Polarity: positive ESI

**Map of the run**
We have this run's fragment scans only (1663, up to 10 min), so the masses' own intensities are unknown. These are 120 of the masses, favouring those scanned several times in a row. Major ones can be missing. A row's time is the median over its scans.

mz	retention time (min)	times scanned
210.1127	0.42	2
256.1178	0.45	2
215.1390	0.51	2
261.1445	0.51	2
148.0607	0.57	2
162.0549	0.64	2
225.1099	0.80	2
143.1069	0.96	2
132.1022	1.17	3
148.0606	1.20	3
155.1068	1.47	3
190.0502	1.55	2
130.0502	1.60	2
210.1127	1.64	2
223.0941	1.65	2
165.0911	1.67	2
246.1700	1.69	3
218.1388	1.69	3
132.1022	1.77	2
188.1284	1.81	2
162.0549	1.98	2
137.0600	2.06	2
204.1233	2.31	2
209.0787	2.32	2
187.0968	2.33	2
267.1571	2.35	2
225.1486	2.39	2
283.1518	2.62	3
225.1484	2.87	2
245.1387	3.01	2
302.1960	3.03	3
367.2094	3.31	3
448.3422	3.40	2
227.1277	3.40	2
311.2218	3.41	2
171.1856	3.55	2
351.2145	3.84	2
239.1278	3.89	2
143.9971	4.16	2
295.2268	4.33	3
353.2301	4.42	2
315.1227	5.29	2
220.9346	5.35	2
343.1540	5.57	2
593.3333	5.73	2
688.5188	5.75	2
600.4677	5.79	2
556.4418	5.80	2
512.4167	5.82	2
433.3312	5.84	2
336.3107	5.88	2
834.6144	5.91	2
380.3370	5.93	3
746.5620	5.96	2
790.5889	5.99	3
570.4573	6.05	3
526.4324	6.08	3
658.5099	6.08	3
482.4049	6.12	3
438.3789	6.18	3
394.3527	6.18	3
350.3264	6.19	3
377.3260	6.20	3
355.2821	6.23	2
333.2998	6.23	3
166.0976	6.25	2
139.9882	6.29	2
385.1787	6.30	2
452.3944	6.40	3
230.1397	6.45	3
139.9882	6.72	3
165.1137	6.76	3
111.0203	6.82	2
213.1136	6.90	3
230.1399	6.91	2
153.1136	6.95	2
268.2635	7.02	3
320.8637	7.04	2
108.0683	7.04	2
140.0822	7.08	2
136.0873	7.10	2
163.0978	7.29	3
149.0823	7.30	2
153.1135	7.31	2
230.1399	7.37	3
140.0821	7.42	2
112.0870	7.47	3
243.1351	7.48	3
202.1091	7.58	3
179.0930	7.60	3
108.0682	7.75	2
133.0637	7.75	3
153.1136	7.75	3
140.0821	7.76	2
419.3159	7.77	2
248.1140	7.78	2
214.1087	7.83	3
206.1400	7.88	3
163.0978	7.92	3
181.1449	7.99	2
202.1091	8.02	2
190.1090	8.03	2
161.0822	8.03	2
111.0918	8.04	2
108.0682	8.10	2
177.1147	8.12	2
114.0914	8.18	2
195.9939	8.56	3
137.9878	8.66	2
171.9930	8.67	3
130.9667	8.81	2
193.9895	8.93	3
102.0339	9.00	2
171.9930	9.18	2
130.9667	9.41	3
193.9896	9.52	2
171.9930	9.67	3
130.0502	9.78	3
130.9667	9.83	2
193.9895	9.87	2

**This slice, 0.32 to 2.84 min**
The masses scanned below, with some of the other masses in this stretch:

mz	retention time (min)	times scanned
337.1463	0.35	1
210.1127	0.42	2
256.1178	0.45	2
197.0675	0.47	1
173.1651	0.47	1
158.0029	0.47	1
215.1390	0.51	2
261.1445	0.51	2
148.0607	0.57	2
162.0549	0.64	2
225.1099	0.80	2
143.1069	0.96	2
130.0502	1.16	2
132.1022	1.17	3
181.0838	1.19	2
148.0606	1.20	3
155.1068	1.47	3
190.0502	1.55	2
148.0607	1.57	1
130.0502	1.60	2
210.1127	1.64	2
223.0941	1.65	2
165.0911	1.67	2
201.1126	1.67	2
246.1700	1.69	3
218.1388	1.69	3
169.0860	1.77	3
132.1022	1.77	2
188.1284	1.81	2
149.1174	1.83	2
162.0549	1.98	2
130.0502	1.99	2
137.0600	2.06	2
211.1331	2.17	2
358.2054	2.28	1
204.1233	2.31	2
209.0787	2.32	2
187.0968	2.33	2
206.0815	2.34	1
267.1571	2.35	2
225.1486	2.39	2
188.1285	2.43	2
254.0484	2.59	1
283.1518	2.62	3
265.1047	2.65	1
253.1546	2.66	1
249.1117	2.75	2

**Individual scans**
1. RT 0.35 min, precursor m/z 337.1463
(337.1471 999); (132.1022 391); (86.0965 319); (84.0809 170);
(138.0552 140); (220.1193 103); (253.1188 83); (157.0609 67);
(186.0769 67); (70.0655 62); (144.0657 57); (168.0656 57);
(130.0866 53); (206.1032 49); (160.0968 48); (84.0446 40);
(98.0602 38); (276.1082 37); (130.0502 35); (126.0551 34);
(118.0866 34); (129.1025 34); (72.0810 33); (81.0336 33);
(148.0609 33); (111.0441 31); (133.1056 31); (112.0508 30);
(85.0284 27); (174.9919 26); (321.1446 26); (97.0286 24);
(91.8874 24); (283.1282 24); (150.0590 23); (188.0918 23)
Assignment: Fragments with one fitting formula: 160.0968 C7H14NO3+, 132.1022 C6H14NO2+, 130.0866 C6H12NO2+, 130.0502 C5H8NO3+, 129.1025 C6H13N2O+, 126.0551 C6H8NO2+, 118.0866 C5H12NO2+, 112.0508 C4H6N3O+, 111.0441 C6H7O2+, 98.0602 C5H8NO+, 97.0286 C5H5O2+, 86.0965 C5H12N+, 85.0284 C4H5O2+, 84.0809 C5H10N+, 84.0446 C4H6NO+, 81.0336 C5H5O+, 72.0810 C4H10N+, 70.0655 C4H8N+. Often a marker: 86.0965 (leucine or isoleucine immonium), 84.0809 (lysine or pipecolate immonium), 70.0655 (proline immonium); isomers are possible. Formula: undetermined. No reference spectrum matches.

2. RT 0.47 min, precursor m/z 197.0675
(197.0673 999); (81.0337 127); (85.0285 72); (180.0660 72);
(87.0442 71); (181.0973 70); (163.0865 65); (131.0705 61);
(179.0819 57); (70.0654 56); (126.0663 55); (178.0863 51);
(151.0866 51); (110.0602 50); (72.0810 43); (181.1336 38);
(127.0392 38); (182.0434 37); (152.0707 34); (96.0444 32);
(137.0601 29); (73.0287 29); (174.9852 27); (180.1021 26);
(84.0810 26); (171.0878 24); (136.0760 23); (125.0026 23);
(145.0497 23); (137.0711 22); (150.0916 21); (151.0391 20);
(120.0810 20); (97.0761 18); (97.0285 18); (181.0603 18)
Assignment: Fragments with one fitting formula: 152.0707 C8H10NO2+, 145.0497 C6H9O4+, 137.0601 C8H9O2+, 136.0760 C8H10NO+, 131.0705 C6H11O3+, 127.0392 C6H7O3+, 126.0663 C5H8N3O+, 120.0810 C8H10N+, 97.0761 C5H9N2+, 96.0444 C5H6NO+, 87.0442 C4H7O2+, 84.0810 C5H10N+, 81.0337 C5H5O+, 73.0287 C3H5O2+, 72.0810 C4H10N+, 70.0654 C4H8N+. Often a marker: 136.0760 (tyrosine immonium), 120.0810 (phenylalanine immonium), 84.0810 (lysine or pipecolate immonium); isomers are possible. Formula: undetermined. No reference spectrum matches.

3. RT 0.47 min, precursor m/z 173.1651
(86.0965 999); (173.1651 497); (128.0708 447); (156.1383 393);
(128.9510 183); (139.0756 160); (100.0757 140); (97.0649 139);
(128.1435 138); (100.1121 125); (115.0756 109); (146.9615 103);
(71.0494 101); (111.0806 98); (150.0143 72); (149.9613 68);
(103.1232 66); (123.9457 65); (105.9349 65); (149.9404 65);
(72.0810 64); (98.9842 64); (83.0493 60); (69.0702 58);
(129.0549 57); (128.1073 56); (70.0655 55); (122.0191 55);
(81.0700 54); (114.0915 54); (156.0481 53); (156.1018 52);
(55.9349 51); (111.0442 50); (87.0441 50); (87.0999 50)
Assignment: Likely formula C9H20N2O ([M+H]+, ion C9H21N2O+). This scan alone may not settle the call. Confidence 0.91.
Peak formulas, by exact mass:
- 69.0702 C5H9+
- 70.0655 C4H8N+
- 71.0494 C4H7O+
- 72.0810 C4H10N+
- 81.0700 C6H9+
- 83.0493 C5H7O+
- 86.0965 C5H12N+ (C4H9NO lost)
- 100.0757 C5H10NO+ (C4H11N lost)
- 100.1121 C6H14N+ (C3H7NO lost)
- 103.1232 C5H15N2+ (C4H6O lost)
- 114.0915 C6H12NO+ (C3H9N lost)
- 128.1073 C7H14NO+ (C2H7N lost)
- 128.1435 C8H18N+ (CH3NO lost)
- 156.1383 C9H18NO+ (NH3 lost)
- 173.1651 C9H21N2O+ precursor

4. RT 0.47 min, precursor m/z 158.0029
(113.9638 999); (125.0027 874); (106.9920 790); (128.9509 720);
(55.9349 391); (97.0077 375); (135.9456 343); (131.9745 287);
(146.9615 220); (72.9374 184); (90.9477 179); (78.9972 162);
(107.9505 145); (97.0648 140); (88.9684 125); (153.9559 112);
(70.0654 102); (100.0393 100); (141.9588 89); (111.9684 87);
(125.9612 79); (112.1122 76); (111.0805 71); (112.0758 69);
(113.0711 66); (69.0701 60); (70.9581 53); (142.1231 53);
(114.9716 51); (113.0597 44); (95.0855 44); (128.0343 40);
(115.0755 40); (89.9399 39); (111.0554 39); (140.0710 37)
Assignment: Likely inorganic or metal-containing ion. Confidence 0.80.

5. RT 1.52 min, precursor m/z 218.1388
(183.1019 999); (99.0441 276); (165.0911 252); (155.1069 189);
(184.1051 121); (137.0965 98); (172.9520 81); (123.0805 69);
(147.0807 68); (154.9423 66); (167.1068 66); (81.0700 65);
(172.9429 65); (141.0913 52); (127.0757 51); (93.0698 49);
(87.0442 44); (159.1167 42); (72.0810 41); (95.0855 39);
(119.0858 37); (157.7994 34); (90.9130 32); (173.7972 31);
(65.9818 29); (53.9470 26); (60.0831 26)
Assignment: Likely formula C10H16O4 ([M+NH4]+, ion C10H20NO4+). Confidence 0.96.
Chance of each structure for C10H16O4 [M+NH4]+:
- 6,9-dioxo-decanoic acid, CC(=O)CCC(=O)CCCCC(=O)O: 17%
- not listed: 83%
Peak formulas, by exact mass:
- 81.0700 C6H9+
- 87.0442 C4H7O2+
- 93.0698 C7H9+
- 99.0441 C5H7O2+
- 123.0805 C8H11O+
- 127.0757 C7H11O2+ (C3H9NO2 lost)
- 137.0965 C9H13O+
- 141.0913 C8H13O2+ (C2H7NO2 lost)
- 147.0807 C10H11O+
- 155.1069 C9H15O2+ (CH5NO2 lost)
- 165.0911 C10H13O2+ (2 H2O + NH3 lost)
- 183.1019 C10H15O3+ (H2O + NH3 lost)

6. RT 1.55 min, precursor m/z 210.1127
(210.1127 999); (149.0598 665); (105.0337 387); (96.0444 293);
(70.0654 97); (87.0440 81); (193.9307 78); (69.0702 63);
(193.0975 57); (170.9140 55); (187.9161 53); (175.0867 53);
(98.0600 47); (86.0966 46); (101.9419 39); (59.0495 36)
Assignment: The ion is C11H16NO3+. Confidence 0.96.
Chance of each structure for C11H15NO3 [M+H]+:
- N,N-bis(2-hydroxyethyl)benzamide, O=C(c1ccccc1)N(CCO)CCO: 22%
- not listed: 78%
Peak formulas, by exact mass:
- 59.0495 C3H7O+
- 69.0702 C5H9+
- 70.0654 C4H8N+
- 86.0966 C5H12N+
- 87.0440 C4H7O2+
- 96.0444 C5H6NO+
- 98.0600 C5H8NO+
- 105.0337 C7H5O+
- 149.0598 C9H9O2+ (C2H7NO lost)
- 210.1127 C11H16NO3+ precursor

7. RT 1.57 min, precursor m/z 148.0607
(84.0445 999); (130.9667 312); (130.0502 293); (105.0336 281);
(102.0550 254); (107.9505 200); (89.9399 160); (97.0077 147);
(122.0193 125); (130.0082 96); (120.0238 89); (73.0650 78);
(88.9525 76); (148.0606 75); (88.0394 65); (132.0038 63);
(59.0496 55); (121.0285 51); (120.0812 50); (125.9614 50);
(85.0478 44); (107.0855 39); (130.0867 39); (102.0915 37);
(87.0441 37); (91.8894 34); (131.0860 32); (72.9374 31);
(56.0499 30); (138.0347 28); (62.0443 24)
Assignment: glutamic acid, NC(CCC(=O)O)C(=O)O; C5H9NO4, [M+H]+. No standard was run. Confidence 0.92. Class: Carboxylic acids and derivatives.
Chance of each structure for C5H9NO4 [M+H]+:
- glutamic acid, NC(CCC(=O)O)C(=O)O: 92%
- not listed: 8%
Peak formulas, by exact mass:
- 59.0496 C3H7O+ (C2H3NO3 lost)
- 73.0650 C4H9O+ (CHNO3 lost)
- 84.0445 C4H6NO+ (CH2O2 + H2O lost)
- 88.0394 C3H6NO2+ (C2H4O2 lost)
- 102.0550 C4H8NO2+ (CH2O2 lost)
- 130.0502 C5H8NO3+ (H2O lost)
- 148.0606 C5H10NO4+ precursor

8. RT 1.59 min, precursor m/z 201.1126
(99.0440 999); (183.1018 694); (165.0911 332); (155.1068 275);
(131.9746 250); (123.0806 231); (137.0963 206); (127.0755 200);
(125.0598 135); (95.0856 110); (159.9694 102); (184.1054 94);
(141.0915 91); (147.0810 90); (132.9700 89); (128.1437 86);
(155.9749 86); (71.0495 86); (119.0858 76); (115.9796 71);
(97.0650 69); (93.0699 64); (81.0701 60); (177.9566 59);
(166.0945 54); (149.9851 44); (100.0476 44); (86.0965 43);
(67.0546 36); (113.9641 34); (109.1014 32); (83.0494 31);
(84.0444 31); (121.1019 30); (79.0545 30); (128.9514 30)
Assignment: Appears at about the same time as scan 5, and together they fit one molecule, C10H16O4, as [M+NH4]+ there and [M+H]+ here. The ion is then C10H17O4+.
Peak formulas, by exact mass:
- 71.0495 C4H7O+
- 81.0701 C6H9+
- 93.0699 C7H9+
- 95.0856 C7H11+
- 97.0650 C6H9O+
- 99.0440 C5H7O2+
- 119.0858 C9H11+
- 123.0806 C8H11O+ (C2H6O3 lost)
- 125.0598 C7H9O2+ (C3H8O2 lost)
- 127.0755 C7H11O2+ (C3H6O2 lost)
- 137.0963 C9H13O+ (CH2O2 + H2O lost)
- 141.0915 C8H13O2+ (C2H4O2 lost)
- 147.0810 C10H11O+ (3 H2O lost)
- 155.1068 C9H15O2+ (CH2O2 lost)
- 165.0911 C10H13O2+ (2 H2O lost)
- 183.1018 C10H15O3+ (H2O lost)

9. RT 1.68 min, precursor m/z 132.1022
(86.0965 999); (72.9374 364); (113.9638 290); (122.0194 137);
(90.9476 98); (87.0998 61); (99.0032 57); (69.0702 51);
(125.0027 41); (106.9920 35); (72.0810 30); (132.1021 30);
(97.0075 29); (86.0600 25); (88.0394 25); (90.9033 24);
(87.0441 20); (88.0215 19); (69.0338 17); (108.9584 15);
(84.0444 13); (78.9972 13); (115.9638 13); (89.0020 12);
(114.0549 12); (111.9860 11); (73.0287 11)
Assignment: Likely formula C6H13NO2 ([M+H]+, ion C6H14NO2+). Confidence 0.99. Class: Carboxylic acids and derivatives.
Chance of each structure for C6H13NO2 [M+H]+:
- Leucine, CC(C)CC(N)C(=O)O: 23%
- Isoleucine, CCC(C)C(N)C(=O)O: 12%
- Norleucine, CCCCC(N)C(=O)O: 5%
- not listed: 60%
Peak formulas, by exact mass:
- 69.0702 C5H9+ (CH5NO2 lost)
- 86.0965 C5H12N+ (CH2O2 lost)
- 132.1021 C6H14NO2+ precursor

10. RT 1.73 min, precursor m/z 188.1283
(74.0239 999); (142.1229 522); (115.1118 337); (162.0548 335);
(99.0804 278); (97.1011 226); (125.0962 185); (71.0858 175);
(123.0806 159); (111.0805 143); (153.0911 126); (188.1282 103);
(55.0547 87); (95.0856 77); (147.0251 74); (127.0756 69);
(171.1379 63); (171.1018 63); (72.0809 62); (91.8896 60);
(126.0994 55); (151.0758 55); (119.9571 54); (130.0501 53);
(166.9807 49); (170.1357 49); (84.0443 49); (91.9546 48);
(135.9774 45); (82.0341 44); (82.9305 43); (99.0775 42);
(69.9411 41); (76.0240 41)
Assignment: Likely formula C9H17NO3 ([M+H]+, ion C9H18NO3+). Confidence 0.89. Class: Carboxylic acids and derivatives.
Chance of each structure for C9H17NO3 [M+H]+:
- 2-amino-4-oxononanoic acid, CCCCCC(=O)CC(N)C(=O)O: 41%
- not listed: 59%
Peak formulas, by exact mass:
- 55.0547 C4H7+
- 71.0858 C5H11+
- 72.0809 C4H10N+
- 74.0239 C2H4NO2+
- 84.0443 C4H6NO+
- 95.0856 C7H11+ (C2H7NO3 lost)
- 97.1011 C7H13+ (C2H5NO3 lost)
- 99.0804 C6H11O+ (C3H7NO2 lost)
- 111.0805 C7H11O+ (C2H7NO2 lost)
- 115.1118 C7H15O+ (C2H3NO2 lost)
- 123.0806 C8H11O+
- 125.0962 C8H13O+ (CH5NO2 lost)
- 127.0756 C7H11O2+ (C2H7NO lost)
- 130.0501 C5H8NO3+ (C4H10 lost)
- 142.1229 C8H16NO+ (CH2O2 lost)
- 153.0911 C9H13O2+ (H2O + NH3 lost)
- 171.1018 C9H15O3+ (NH3 lost)
- 188.1282 C9H18NO3+ precursor

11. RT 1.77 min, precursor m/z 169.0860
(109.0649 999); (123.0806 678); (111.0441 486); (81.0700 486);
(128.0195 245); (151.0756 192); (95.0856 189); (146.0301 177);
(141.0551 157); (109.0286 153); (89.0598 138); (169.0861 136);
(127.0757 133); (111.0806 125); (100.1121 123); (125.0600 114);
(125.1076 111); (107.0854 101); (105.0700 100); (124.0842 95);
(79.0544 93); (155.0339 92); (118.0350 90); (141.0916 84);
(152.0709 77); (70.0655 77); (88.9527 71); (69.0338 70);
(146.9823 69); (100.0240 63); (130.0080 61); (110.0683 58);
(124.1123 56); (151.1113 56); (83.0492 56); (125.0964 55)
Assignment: Likely formula C9H12O3 ([M+H]+, ion C9H13O3+). Confidence 0.80.
Chance of each structure for C9H12O3 [M+H]+:
- 3-methyl-2-(3-oxobutyl)-2H-furan-5-one, CC(=O)CCC1OC(=O)C=C1C: 13%
- 3,5-dimethyl-5-(2-oxopropyl)furan-2-one, CC(=O)CC1(C)C=C(C)C(=O)O1: 5%
- CC(=O)CCC1=C(C)COC1=O (in silico): 4%
- not listed: 78%
Peak formulas, by exact mass:
- 69.0338 C4H5O+
- 79.0544 C6H7+ (C3H6O3 lost)
- 81.0700 C6H9+ (C3H4O3 lost)
- 83.0492 C5H7O+ (C4H6O2 lost)
- 89.0598 C4H9O2+ (C5H4O lost)
- 95.0856 C7H11+ (C2H2O3 lost)
- 105.0700 C8H9+ (CH2O2 + H2O lost)
- 107.0854 C8H11+ (CH2O3 lost)
- 109.0286 C6H5O2+ (C3H8O lost)
- 109.0649 C7H9O+ (C2H4O2 lost)
- 111.0441 C6H7O2+ (C3H6O lost)
- 111.0806 C7H11O+ (C2H2O2 lost)
- 123.0806 C8H11O+ (CH2O2 lost)
- 125.0600 C7H9O2+ (C2H4O lost)
- 125.0964 C8H13O+ (CO2 lost)
- 127.0757 C7H11O2+ (C2H2O lost)
- 141.0551 C7H9O3+ (C2H4 lost)
- 141.0916 C8H13O2+ (CO lost)
- 151.0756 C9H11O2+ (H2O lost)
- 169.0861 C9H13O3+ precursor

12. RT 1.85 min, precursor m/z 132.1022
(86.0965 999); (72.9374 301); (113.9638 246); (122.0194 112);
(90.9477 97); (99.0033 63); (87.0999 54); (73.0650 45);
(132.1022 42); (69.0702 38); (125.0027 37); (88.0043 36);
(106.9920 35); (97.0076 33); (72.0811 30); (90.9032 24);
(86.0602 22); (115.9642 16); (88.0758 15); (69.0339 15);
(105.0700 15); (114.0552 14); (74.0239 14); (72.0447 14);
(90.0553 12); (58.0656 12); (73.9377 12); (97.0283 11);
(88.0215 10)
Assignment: Likely formula C6H13NO2 ([M+H]+, ion C6H14NO2+). Confidence 0.98. Class: Carboxylic acids and derivatives.
Chance of each structure for C6H13NO2 [M+H]+:
- Leucine, CC(C)CC(N)C(=O)O: 23%
- Isoleucine, CCC(C)C(N)C(=O)O: 12%
- Norleucine, CCCCC(N)C(=O)O: 5%
- not listed: 60%
Peak formulas, by exact mass:
- 73.0650 C4H9O+ (C2H5NO lost)
- 86.0965 C5H12N+ (CH2O2 lost)
- 132.1022 C6H14NO2+ precursor

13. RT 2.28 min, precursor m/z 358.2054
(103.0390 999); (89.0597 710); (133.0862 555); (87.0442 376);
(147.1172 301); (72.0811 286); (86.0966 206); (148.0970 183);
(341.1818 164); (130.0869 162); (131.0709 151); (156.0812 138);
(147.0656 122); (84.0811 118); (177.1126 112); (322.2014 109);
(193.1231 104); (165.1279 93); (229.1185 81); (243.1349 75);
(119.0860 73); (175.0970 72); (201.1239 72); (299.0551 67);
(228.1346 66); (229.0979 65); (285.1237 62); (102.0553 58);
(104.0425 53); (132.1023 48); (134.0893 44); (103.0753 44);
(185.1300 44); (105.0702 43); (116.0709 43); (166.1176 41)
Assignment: Fragments with one fitting formula: 165.1279 C11H17O+, 156.0812 C11H10N+, 148.0970 C6H14NO3+, 147.1172 C11H15+, 147.0656 C6H11O4+, 133.0862 C6H13O3+, 131.0709 C6H11O3+, 130.0869 C6H12NO2+, 119.0860 C9H11+, 103.0390 C4H7O3+, 102.0553 C4H8NO2+, 89.0597 C4H9O2+, 87.0442 C4H7O2+, 86.0966 C5H12N+, 84.0811 C5H10N+, 72.0811 C4H10N+. Often a marker: 133.0862 (polyethylene glycol unit), 89.0597 (polyethylene glycol unit), 86.0966 (leucine or isoleucine immonium); isomers are possible. Tentative formulas, best first: C18H32NO4S+ 0.46. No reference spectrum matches.

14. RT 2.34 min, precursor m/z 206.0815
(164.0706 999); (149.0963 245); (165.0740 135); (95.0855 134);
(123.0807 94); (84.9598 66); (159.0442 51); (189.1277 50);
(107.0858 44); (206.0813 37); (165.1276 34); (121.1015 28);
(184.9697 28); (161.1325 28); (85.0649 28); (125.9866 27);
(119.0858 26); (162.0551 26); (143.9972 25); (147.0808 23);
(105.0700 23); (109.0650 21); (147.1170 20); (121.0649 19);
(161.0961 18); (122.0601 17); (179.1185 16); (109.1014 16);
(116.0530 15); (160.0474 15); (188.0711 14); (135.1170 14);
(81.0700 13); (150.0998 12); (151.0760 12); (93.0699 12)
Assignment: Best ion formula, uncertain: C11H12NO3+. Confidence 0.63.
Peak formulas, by exact mass:
- 107.0858 C8H11+ (C3HNO3 lost)
- 123.0807 C8H11O+ (C3HNO2 lost)
- 159.0442 C10H7O2+ (CH5NO lost)
- 164.0706 C9H10NO2+ (C2H2O lost)
- 206.0813 C11H12NO3+ precursor

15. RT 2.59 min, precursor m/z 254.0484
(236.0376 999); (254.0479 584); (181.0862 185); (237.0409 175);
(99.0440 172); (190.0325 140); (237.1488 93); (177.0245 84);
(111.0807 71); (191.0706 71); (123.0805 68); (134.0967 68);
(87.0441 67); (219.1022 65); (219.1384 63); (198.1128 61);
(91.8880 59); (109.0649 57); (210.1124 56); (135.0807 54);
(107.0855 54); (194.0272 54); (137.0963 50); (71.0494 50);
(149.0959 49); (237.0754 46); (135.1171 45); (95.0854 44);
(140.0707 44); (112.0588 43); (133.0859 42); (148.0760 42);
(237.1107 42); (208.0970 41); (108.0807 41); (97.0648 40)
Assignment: The ion is C11H12NO4S+. This scan alone may not settle the call. Confidence 0.93.
Peak formulas, by exact mass:
- 71.0494 C4H7O+
- 87.0441 C4H7O2+
- 97.0648 C6H9O+
- 99.0440 C5H7O2+
- 107.0855 C8H11+
- 108.0807 C7H10N+
- 109.0649 C7H9O+
- 123.0805 C8H11O+
- 134.0967 C9H12N+
- 135.0807 C9H11O+
- 140.0707 C7H10NO2+
- 148.0760 C9H10NO+
- 190.0325 C10H8NOS+ (CH2O2 + H2O lost)
- 191.0706 C11H11O3+ (HNOS lost)
- 194.0272 C9H8NO2S+ (C2H4O2 lost)
- 236.0376 C11H10NO3S+ (H2O lost)
- 254.0479 C11H12NO4S+ precursor

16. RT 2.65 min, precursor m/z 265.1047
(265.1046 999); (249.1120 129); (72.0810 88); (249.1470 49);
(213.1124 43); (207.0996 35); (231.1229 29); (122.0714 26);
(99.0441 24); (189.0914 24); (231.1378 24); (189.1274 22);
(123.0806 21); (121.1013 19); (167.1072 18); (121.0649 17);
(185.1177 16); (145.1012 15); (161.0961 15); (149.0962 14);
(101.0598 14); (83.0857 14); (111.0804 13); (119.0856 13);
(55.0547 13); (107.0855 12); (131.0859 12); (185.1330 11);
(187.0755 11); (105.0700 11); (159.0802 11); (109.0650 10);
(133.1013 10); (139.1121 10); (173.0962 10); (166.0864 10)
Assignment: Best ion formula, uncertain: C12H18NaO5+. This scan alone may not settle the call.

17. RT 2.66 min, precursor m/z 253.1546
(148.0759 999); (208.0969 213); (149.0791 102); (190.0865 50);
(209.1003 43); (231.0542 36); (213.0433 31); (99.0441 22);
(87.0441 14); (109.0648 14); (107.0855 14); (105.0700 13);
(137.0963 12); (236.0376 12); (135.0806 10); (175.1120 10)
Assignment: Likely formula C13H17NO3 ([M+NH4]+, ion C13H21N2O3+). Confidence 0.75.
Chance of each structure for C13H17NO3 [M+NH4]+:
- ethyl 3-(4-acetamidophenyl)propanoate, CCOC(=O)CCc1ccc(NC(C)=O)cc1: 10%
- not listed: 90%
Peak formulas, by exact mass:
- 148.0759 C9H10NO+
- 190.0865 C11H12NO2+
- 208.0969 C11H14NO3+ (C2H7N lost)

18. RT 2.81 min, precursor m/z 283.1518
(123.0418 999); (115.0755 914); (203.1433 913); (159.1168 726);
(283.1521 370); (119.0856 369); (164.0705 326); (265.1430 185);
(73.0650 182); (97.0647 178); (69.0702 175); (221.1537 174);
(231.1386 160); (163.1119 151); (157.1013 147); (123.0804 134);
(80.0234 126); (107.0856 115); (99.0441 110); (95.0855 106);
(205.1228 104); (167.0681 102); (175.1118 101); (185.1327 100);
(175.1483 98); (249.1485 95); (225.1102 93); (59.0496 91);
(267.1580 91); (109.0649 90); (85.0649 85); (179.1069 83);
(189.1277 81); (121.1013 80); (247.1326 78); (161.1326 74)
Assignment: Likely formula C13H24O5 ([M+Na]+, ion C13H24NaO5+). Another ion of the same compound would help confirm this. Confidence 0.77.
Peak formulas, by exact mass:
- 59.0496 C3H7O+
- 69.0702 C5H9+
- 73.0650 C4H9O+
- 85.0649 C5H9O+
- 95.0855 C7H11+
- 97.0647 C6H9O+
- 99.0441 C5H7O2+
- 107.0856 C8H11+
- 109.0649 C7H9O+
- 115.0755 C6H11O2+
- 119.0856 C9H11+
- 121.1013 C9H13+
- 123.0418 C5H8NaO2+
- 123.0804 C8H11O+
- 157.1013 C12H13+
- 159.1168 C12H15+
- 161.1326 C12H17+
- 163.1119 C11H15O+
- 167.0681 C7H12NaO3+
- 175.1118 C12H15O+
- 179.1069 C11H15O2+
- 189.1277 C13H17O+
- 205.1228 C13H17O2+
- 225.1102 C10H18NaO4+ (C3H6O lost)
- 283.1521 C13H24NaO5+ precursor

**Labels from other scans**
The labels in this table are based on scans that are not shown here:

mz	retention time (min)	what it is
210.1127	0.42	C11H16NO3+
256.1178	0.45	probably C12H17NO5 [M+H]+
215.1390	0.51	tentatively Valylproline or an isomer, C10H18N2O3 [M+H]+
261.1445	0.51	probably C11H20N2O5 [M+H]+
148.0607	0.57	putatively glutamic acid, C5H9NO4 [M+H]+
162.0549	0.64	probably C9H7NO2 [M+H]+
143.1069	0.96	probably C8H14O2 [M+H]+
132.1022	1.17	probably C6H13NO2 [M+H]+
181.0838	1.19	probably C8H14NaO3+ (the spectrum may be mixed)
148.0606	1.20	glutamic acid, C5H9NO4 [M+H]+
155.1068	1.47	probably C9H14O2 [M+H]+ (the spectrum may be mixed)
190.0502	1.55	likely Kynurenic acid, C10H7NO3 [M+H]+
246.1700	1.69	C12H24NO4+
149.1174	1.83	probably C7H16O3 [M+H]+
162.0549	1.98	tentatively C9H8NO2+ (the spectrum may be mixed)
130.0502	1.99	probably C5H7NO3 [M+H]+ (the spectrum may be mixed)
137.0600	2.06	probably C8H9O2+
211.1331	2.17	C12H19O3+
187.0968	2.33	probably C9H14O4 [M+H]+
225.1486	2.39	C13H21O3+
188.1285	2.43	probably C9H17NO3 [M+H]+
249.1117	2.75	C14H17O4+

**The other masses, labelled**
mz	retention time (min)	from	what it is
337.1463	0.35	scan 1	unknown
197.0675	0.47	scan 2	unknown
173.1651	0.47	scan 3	probably C9H20N2O [M+H]+
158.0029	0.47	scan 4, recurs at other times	probably an inorganic or metal-containing ion (perhaps background, or a peak's tail)
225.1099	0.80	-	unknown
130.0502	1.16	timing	probably [M+H-H2O]+ of the molecule that gives 148.0606 (glutamic acid)
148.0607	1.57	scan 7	glutamic acid, C5H9NO4 [M+H]+
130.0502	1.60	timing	probably [M+H-H2O]+ of the molecule that gives 148.0607 (glutamic acid)
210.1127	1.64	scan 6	C11H16NO3+
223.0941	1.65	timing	probably [M+Na]+ of the molecule that gives 218.1388 (C10H16O4)
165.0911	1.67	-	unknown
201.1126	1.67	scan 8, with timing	probably [M+H]+ of the molecule that gives 218.1388 (C10H16O4)
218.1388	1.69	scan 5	probably C10H16O4 [M+NH4]+
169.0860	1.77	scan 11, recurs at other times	probably C9H12O3 [M+H]+ (perhaps background, or a peak's tail)
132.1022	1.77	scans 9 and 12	probably C6H13NO2 [M+H]+
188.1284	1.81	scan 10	probably C9H17NO3 [M+H]+
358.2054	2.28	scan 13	unknown
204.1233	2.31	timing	probably [M+NH4]+ of the molecule that gives 187.0968 (C9H14O4)
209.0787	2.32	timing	probably [M+Na]+ of the molecule that gives 187.0968 (C9H14O4)
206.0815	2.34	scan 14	tentatively C11H12NO3+
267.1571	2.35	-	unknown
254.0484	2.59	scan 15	probably C11H12NO4S+
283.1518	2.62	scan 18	probably C13H24O5 [M+Na]+
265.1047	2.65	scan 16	tentatively C12H18NaO5+
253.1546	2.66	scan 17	probably C13H17NO3 [M+NH4]+

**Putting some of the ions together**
- At 1.20 min, 2 masses probably come from one molecule, glutamic acid (C5H9NO4): 148.0606 [M+H]+ and 130.0502 [M+H-H2O]+.
- At 1.57 min, 2 masses probably come from one molecule, glutamic acid (C5H9NO4): 148.0607 [M+H]+ and 130.0502 [M+H-H2O]+.
- At 1.69 min, 3 masses probably come from one molecule, C10H16O4: 218.1388 [M+NH4]+, 201.1126 [M+H]+ and 223.0941 [M+Na]+.
- At 2.33 min, 3 masses probably come from one molecule, C9H14O4: 187.0968 [M+H]+, 209.0787 [M+Na]+ and 204.1233 [M+NH4]+.